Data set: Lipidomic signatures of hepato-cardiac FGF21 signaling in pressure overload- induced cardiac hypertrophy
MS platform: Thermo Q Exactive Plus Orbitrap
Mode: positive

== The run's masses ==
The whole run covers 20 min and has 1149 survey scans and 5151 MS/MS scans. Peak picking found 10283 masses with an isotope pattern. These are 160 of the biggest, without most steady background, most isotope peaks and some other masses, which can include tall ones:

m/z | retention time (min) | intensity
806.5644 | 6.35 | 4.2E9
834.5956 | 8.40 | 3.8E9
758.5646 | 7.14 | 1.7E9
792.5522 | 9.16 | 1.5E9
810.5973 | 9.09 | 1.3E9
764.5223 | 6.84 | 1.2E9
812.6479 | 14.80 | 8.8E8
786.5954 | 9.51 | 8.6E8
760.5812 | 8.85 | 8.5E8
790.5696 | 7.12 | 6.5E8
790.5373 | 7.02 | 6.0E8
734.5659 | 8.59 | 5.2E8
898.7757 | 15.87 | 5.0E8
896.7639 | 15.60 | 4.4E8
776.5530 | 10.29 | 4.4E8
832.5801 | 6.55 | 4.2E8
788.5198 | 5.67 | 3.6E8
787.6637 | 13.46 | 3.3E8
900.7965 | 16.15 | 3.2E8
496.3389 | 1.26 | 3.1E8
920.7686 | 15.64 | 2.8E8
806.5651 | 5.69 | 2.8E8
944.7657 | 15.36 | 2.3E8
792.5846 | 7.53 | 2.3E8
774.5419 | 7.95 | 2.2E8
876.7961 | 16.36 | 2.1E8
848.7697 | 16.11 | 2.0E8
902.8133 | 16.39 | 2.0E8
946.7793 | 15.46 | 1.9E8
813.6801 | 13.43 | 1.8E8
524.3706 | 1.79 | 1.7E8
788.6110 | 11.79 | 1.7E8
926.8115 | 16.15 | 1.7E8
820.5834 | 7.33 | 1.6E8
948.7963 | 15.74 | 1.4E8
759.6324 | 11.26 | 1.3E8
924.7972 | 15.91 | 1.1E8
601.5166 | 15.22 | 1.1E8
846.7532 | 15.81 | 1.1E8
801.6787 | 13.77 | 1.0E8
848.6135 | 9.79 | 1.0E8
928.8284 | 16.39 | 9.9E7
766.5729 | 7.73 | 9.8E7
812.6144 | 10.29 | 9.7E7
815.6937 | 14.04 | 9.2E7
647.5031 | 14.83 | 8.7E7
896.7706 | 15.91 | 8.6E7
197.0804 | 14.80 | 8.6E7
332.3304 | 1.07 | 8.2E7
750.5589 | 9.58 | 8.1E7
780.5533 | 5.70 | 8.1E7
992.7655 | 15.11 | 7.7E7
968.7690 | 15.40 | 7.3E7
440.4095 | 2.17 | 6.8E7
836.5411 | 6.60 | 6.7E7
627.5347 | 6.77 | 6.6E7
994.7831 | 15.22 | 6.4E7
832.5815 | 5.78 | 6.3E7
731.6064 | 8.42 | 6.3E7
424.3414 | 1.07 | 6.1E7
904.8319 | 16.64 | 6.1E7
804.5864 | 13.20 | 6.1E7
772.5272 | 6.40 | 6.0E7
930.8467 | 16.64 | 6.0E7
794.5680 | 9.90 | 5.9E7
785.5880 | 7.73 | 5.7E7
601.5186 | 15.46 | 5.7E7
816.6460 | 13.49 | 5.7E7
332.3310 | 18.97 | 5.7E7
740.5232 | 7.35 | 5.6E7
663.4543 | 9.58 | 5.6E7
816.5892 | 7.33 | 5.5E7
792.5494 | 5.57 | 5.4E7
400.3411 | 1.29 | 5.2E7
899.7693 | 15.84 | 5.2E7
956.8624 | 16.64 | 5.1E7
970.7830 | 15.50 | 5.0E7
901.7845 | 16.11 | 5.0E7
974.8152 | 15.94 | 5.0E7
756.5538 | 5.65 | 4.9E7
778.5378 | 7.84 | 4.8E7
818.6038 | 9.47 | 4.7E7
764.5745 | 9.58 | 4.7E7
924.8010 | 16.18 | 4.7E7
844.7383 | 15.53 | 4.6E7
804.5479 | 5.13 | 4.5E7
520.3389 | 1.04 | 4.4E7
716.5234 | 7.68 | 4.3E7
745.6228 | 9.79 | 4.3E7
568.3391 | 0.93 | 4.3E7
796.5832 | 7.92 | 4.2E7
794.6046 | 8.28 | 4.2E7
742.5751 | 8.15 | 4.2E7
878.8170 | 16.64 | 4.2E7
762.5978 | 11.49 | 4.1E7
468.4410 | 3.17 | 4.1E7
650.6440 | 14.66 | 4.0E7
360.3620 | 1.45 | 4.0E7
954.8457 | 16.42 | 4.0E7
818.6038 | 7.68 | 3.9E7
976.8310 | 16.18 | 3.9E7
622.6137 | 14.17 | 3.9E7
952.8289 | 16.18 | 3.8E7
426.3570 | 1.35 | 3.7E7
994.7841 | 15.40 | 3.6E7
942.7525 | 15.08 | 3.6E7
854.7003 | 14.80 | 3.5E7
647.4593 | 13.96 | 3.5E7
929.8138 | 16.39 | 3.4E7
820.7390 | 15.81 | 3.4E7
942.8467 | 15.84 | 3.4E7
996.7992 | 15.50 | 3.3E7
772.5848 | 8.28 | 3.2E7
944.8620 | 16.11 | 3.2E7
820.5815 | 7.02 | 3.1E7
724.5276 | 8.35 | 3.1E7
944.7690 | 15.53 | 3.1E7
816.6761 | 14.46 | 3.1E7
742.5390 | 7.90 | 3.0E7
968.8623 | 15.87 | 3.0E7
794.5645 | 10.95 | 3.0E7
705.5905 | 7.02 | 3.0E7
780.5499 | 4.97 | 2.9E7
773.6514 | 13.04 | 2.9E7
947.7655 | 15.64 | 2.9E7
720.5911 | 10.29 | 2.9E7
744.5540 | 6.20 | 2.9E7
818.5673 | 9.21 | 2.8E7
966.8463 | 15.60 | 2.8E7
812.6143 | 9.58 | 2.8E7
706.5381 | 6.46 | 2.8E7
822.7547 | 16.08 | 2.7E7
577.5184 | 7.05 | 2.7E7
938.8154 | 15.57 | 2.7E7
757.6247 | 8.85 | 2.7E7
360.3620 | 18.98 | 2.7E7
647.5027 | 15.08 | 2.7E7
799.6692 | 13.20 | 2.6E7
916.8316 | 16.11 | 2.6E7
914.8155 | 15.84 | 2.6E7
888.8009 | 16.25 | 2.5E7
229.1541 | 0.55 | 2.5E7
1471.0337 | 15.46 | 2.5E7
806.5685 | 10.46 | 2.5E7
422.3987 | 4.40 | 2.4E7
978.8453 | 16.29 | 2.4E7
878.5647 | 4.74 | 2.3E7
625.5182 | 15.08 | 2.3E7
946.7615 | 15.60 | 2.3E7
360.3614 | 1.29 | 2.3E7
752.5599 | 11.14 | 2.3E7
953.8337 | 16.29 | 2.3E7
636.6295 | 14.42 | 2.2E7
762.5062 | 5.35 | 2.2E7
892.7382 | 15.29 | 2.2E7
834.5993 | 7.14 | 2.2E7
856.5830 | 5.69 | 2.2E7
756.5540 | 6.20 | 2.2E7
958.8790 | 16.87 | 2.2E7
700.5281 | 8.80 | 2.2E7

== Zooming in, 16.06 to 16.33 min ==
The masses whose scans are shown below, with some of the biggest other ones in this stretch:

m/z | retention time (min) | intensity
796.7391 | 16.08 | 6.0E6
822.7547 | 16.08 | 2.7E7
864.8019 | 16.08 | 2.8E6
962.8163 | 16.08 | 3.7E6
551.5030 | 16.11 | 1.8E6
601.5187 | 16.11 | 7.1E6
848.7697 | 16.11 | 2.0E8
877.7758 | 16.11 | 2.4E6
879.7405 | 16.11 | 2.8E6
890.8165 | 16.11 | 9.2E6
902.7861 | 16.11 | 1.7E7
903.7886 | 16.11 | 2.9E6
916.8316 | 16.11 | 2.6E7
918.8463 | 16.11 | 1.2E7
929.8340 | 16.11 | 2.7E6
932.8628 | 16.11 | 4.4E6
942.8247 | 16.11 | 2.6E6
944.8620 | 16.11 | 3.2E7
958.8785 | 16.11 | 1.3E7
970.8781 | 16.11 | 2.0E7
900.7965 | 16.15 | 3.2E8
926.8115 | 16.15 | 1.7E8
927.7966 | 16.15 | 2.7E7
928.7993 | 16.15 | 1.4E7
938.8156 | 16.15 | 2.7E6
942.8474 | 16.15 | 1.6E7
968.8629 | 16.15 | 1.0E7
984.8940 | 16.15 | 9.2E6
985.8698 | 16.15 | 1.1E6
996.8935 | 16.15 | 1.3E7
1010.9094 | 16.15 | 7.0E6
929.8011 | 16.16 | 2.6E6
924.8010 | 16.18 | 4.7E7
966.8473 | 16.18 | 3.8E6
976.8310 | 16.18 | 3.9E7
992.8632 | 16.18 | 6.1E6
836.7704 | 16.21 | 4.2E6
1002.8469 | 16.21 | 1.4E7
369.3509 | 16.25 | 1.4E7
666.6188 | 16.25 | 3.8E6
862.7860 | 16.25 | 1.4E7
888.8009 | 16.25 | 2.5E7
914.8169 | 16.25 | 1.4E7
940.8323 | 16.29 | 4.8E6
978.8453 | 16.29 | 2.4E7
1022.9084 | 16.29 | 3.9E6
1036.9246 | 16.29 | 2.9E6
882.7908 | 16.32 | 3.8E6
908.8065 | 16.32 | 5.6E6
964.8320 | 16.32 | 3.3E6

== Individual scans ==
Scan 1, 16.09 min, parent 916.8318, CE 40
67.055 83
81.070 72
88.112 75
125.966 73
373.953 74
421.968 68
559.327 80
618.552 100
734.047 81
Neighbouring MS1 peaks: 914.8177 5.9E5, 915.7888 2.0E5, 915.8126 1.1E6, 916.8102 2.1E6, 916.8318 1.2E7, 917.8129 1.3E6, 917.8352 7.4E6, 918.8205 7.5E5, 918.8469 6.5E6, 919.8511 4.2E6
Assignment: Ion formula probably C58H110NO6+. Some main peaks are unassigned, so the spectrum may be mixed.

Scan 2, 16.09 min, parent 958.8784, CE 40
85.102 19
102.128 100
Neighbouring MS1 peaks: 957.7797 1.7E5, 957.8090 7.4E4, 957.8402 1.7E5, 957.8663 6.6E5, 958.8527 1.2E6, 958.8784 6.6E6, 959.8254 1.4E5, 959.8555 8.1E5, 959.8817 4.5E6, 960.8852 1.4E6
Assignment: Ion formula probably C61H116NO6+.
Peak formulas, by exact mass: 85.102 C6H13+

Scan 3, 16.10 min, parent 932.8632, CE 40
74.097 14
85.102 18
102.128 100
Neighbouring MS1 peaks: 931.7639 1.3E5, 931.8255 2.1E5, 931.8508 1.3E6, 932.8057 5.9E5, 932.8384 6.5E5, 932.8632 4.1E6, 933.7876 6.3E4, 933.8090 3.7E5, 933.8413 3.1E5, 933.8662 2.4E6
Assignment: Ion formula probably C59H114NO6+.
Peak formulas, by exact mass: 85.102 C6H13+

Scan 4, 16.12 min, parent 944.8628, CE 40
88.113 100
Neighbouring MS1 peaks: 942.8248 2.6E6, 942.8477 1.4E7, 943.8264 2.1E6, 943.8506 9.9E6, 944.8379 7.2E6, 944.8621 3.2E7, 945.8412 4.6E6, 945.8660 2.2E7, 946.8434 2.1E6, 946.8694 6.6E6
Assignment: Ion formula probably C60H114NO6+.

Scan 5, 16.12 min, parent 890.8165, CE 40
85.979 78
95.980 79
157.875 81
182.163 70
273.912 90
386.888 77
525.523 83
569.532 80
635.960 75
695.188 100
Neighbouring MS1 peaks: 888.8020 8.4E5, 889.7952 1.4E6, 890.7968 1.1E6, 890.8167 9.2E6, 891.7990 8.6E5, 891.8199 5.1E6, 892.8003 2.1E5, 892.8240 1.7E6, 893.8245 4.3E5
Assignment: Ion formula probably C56H108NO6+. Some main peaks are unassigned, so the spectrum may be mixed.

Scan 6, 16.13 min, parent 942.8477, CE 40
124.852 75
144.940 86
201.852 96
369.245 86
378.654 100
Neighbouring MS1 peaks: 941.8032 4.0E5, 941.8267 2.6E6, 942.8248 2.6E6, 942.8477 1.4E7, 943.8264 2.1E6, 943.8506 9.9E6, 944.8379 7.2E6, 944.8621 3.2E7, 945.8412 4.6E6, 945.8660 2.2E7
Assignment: Ion formula probably C60H112NO6+. Some main peaks are unassigned, so the spectrum may be mixed.

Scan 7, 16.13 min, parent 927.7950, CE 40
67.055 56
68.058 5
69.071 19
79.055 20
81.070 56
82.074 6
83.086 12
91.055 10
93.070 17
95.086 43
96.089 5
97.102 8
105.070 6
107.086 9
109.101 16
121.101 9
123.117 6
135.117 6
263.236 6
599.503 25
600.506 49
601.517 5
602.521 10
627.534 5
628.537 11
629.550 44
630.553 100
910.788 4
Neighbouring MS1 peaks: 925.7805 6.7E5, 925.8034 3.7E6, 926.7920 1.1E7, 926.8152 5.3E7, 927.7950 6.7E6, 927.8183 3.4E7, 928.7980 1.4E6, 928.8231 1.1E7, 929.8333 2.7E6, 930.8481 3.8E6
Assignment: By mass alone: 135.117 C10H15+, 123.117 C9H15+, 121.101 C9H13+, 109.101 C8H13+, 107.086 C8H11+, 105.070 C8H9+, 97.102 C7H13+, 95.086 C7H11+, 93.070 C7H9+, 91.055 C7H7+, 83.086 C6H11+, 81.070 C6H9+, 79.055 C6H7+, 69.071 C5H9+, 67.055 C5H7+. No formula scored well. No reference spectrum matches. The spectrum may be mixed.

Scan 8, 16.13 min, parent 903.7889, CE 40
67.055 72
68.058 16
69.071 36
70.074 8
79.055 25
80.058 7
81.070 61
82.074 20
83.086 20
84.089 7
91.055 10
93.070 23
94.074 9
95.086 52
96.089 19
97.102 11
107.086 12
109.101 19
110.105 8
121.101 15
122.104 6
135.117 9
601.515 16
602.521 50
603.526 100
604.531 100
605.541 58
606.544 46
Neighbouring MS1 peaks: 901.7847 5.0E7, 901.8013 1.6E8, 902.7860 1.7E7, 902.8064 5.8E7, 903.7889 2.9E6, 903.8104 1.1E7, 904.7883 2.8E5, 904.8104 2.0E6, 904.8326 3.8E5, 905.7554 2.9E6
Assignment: By mass alone: 135.117 C10H15+, 121.101 C9H13+, 109.101 C8H13+, 107.086 C8H11+, 97.102 C7H13+, 95.086 C7H11+, 93.070 C7H9+, 91.055 C7H7+, 83.086 C6H11+, 81.070 C6H9+, 79.055 C6H7+, 69.071 C5H9+, 67.055 C5H7+. No formula scored well. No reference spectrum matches. The spectrum may be mixed.

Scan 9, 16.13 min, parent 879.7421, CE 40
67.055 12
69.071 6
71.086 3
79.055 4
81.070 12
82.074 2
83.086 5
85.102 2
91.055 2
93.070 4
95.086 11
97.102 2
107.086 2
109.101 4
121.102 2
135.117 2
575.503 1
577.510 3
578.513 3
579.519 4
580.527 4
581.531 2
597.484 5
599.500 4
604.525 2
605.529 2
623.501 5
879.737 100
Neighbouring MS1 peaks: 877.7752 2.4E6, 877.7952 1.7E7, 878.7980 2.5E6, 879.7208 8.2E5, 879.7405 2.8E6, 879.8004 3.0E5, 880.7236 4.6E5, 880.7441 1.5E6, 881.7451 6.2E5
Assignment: By mass alone: 135.117 C10H15+, 121.102 C9H13+, 109.101 C8H13+, 107.086 C8H11+, 97.102 C7H13+, 95.086 C7H11+, 93.070 C7H9+, 91.055 C7H7+, 85.102 C6H13+, 83.086 C6H11+, 81.070 C6H9+, 79.055 C6H7+, 71.086 C5H11+, 69.071 C5H9+, 67.055 C5H7+. No formula scored well. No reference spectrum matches.

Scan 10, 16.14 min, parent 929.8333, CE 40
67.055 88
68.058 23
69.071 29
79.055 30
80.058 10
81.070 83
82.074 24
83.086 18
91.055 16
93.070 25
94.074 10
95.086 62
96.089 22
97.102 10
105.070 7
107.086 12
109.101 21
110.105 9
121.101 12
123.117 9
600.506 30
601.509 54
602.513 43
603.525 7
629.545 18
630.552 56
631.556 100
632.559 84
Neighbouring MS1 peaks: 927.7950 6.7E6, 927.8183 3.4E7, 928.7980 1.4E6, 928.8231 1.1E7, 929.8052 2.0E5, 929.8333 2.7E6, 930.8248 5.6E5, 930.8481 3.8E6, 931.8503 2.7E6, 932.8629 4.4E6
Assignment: Ion formula probably C58H109N2O6+. Another ion of the same compound would help confirm this.
Peak formulas, by exact mass: 632.559 C40H74NO4+; 631.556 C40H73NO4+•; 629.545 C36H73N2O6+; 602.513 C38H68NO4+; 601.509 C38H67NO4+•; 123.117 C9H15+; 121.101 C9H13+; 109.101 C8H13+; 107.086 C8H11+; 105.070 C8H9+; 97.102 C7H13+; 95.086 C7H11+; 93.070 C7H9+; 91.055 C7H7+; 83.086 C6H11+; 81.070 C6H9+; 79.055 C6H7+; 69.071 C5H9+; 67.055 C5H7+

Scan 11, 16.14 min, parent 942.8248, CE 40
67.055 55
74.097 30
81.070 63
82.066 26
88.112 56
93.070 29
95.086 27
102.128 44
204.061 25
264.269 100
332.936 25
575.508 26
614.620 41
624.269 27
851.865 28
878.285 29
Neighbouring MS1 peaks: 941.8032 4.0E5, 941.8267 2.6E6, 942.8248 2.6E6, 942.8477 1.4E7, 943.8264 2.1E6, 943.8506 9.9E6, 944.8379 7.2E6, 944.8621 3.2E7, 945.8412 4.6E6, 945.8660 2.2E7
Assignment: By mass alone: 102.128 C6H16N+, 95.086 C7H11+, 93.070 C7H9+, 88.112 C5H14N+, 82.066 C5H8N+, 81.070 C6H9+, 74.097 C4H12N+, 67.055 C5H7+. No formula scored well. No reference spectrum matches. The spectrum may be mixed.

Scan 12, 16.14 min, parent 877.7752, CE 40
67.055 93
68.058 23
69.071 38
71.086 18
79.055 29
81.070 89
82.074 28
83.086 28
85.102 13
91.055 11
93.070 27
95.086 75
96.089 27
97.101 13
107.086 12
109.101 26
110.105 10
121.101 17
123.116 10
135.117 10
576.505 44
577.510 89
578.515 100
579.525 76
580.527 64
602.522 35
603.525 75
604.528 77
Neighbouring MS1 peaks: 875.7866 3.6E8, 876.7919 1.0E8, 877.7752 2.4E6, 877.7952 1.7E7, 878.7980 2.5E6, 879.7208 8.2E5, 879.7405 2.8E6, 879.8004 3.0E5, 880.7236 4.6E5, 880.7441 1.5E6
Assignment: By mass alone: 135.117 C10H15+, 123.116 C9H15+, 121.101 C9H13+, 109.101 C8H13+, 107.086 C8H11+, 97.101 C7H13+, 95.086 C7H11+, 93.070 C7H9+, 91.055 C7H7+, 85.102 C6H13+, 83.086 C6H11+, 81.070 C6H9+, 79.055 C6H7+, 71.086 C5H11+, 69.071 C5H9+, 67.055 C5H7+. No formula scored well. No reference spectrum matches. The spectrum may be mixed.

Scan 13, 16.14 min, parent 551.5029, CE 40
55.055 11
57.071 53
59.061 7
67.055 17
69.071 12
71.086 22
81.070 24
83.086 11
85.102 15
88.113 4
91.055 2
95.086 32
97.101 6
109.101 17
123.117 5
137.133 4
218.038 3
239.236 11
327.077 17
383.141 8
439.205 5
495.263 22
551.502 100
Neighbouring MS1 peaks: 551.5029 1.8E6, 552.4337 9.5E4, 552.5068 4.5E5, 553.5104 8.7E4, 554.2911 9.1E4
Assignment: Ion C35H67O4+, likely [M+H-H2O]+ of C35H68O5; structure open.
Peak formulas, by exact mass: 551.502 C35H67O4+ precursor; 137.133 C10H17+; 123.117 C9H15+; 109.101 C8H13+; 97.101 C7H13+; 95.086 C7H11+; 91.055 C7H7+; 85.102 C6H13+; 83.086 C6H11+; 81.070 C6H9+; 71.086 C5H11+; 69.071 C5H9+; 67.055 C5H7+; 57.071 C4H9+; 55.055 C4H7+

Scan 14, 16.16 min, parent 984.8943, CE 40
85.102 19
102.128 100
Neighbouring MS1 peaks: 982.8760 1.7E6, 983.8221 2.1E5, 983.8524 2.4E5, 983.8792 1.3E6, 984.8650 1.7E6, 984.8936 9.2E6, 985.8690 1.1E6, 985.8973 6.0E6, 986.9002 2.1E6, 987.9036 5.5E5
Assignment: Ion formula probably C63H118NO6+.
Peak formulas, by exact mass: 85.102 C6H13+

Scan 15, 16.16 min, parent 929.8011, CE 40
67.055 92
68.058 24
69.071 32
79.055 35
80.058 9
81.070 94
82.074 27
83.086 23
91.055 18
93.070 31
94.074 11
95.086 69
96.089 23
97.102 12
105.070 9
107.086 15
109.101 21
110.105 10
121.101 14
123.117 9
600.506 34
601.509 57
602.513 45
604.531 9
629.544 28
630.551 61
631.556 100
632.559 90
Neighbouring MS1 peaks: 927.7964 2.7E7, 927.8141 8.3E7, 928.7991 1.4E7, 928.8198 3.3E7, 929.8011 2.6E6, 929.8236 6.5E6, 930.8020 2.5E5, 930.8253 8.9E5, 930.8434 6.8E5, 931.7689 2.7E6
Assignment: By mass alone: 123.117 C9H15+, 121.101 C9H13+, 109.101 C8H13+, 107.086 C8H11+, 105.070 C8H9+, 97.102 C7H13+, 95.086 C7H11+, 93.070 C7H9+, 91.055 C7H7+, 83.086 C6H11+, 81.070 C6H9+, 79.055 C6H7+, 69.071 C5H9+, 67.055 C5H7+. Commonly read as 91.055 (benzyl or tropylium), though other structures fit. No formula scored well. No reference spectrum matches. The spectrum may be mixed.

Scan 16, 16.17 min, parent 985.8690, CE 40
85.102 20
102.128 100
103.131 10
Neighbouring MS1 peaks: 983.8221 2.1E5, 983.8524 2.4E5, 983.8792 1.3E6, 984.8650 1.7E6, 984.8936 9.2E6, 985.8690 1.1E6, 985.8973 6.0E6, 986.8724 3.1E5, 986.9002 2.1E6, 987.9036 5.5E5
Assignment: By mass alone: 102.128 C6H16N+, 85.102 C6H13+. No formula scored well. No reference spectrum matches. The spectrum may be mixed.

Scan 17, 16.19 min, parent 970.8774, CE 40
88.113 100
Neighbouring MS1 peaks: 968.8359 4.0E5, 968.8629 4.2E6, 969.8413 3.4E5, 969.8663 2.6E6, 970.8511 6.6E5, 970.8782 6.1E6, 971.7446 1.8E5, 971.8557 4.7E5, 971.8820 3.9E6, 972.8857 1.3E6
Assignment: Ion formula probably C62H116NO6+.

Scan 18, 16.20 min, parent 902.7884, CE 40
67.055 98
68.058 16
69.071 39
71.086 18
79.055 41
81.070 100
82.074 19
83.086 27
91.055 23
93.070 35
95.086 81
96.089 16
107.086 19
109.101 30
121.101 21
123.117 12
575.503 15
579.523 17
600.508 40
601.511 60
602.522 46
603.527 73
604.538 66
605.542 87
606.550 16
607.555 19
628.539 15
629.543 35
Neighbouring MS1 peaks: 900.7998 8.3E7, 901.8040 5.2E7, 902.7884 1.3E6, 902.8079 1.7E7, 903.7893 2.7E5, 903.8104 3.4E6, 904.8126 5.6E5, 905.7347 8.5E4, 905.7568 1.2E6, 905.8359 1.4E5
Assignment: By mass alone: 123.117 C9H15+, 121.101 C9H13+, 109.101 C8H13+, 107.086 C8H11+, 95.086 C7H11+, 93.070 C7H9+, 91.055 C7H7+, 83.086 C6H11+, 81.070 C6H9+, 79.055 C6H7+, 71.086 C5H11+, 69.071 C5H9+, 67.055 C5H7+. Commonly read as 91.055 (benzyl or tropylium), though other structures fit. No formula scored well. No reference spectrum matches. The spectrum may be mixed.

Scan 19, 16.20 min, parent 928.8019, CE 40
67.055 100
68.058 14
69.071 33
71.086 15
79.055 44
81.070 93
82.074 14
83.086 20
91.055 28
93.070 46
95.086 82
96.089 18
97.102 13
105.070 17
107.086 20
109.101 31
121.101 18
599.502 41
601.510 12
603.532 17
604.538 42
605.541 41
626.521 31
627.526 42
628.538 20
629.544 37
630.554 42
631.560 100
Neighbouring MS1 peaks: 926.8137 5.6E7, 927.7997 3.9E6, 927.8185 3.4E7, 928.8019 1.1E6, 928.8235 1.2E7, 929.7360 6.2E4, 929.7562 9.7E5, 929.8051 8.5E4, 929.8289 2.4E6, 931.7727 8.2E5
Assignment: By mass alone: 121.101 C9H13+, 109.101 C8H13+, 107.086 C8H11+, 105.070 C8H9+, 97.102 C7H13+, 95.086 C7H11+, 93.070 C7H9+, 91.055 C7H7+, 83.086 C6H11+, 81.070 C6H9+, 79.055 C6H7+, 71.086 C5H11+, 69.071 C5H9+, 67.055 C5H7+. Commonly read as 91.055 (benzyl or tropylium), though other structures fit. No formula scored well. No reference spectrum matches. The spectrum may be mixed.

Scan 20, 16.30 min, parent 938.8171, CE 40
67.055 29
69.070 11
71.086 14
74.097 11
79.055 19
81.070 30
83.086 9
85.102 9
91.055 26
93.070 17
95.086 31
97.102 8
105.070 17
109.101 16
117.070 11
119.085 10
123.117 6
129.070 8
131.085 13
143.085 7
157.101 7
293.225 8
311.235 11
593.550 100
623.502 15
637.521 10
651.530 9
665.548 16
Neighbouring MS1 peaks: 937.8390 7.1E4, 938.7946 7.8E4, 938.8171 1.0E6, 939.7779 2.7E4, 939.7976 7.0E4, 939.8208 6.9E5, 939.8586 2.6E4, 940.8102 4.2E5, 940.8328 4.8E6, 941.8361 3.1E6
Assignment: Composition C60H108NO6+; not identified further.
Peak formulas, by exact mass: 637.521 C42H69O4+; 623.502 C41H67O4+; 593.550 C38H73O4+; 157.101 C12H13+; 143.085 C11H11+; 131.085 C10H11+; 129.070 C10H9+; 123.117 C9H15+; 119.085 C9H11+; 117.070 C9H9+; 109.101 C8H13+; 105.070 C8H9+; 97.102 C7H13+; 95.086 C7H11+; 93.070 C7H9+; 91.055 C7H7+; 85.102 C6H13+; 83.086 C6H11+; 81.070 C6H9+; 79.055 C6H7+; 71.086 C5H11+; 69.070 C5H9+; 67.055 C5H7+

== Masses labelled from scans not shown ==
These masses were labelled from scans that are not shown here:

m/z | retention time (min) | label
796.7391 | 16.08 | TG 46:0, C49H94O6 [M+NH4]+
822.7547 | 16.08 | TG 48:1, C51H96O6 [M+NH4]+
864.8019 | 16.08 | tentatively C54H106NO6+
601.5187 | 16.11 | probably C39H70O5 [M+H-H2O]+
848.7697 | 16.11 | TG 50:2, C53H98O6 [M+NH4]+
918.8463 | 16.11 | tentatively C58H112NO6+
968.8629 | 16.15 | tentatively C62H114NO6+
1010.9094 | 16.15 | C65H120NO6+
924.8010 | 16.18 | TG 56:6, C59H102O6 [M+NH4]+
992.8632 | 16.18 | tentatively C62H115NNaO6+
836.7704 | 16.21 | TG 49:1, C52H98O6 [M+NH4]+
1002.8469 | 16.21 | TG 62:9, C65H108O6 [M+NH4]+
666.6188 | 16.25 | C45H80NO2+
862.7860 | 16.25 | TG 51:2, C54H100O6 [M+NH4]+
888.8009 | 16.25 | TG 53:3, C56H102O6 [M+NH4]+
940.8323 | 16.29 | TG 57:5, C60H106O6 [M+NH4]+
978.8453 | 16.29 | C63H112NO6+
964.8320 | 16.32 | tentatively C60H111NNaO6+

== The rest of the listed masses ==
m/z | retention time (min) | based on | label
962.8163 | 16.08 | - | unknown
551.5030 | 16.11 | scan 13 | probably C35H68O5 [M+H-H2O]+
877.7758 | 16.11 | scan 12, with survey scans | probably an isotope peak of 874.7828
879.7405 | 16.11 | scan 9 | unknown
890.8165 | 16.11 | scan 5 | tentatively C56H108NO6+ (the spectrum may be mixed)
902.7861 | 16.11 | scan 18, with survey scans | probably an isotope peak of 900.7965
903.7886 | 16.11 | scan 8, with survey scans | probably an isotope peak of 900.7965
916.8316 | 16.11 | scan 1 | tentatively C58H110NO6+ (the spectrum may be mixed)
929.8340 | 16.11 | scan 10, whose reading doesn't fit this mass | unknown
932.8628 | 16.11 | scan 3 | tentatively C59H114NO6+
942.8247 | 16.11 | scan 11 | unknown
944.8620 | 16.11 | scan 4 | tentatively C60H114NO6+
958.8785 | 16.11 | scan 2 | tentatively C61H116NO6+
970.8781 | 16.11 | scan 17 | tentatively C62H116NO6+
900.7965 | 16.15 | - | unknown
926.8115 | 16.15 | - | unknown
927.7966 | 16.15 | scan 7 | unknown
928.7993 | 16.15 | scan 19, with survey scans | probably an isotope peak of 927.7966
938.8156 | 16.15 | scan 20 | C60H108NO6+
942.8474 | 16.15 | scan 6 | tentatively C60H112NO6+ (the spectrum may be mixed)
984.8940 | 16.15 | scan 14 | tentatively C63H118NO6+
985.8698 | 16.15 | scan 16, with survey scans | probably an isotope peak of 984.8667
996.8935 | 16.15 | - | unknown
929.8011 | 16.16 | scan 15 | unknown
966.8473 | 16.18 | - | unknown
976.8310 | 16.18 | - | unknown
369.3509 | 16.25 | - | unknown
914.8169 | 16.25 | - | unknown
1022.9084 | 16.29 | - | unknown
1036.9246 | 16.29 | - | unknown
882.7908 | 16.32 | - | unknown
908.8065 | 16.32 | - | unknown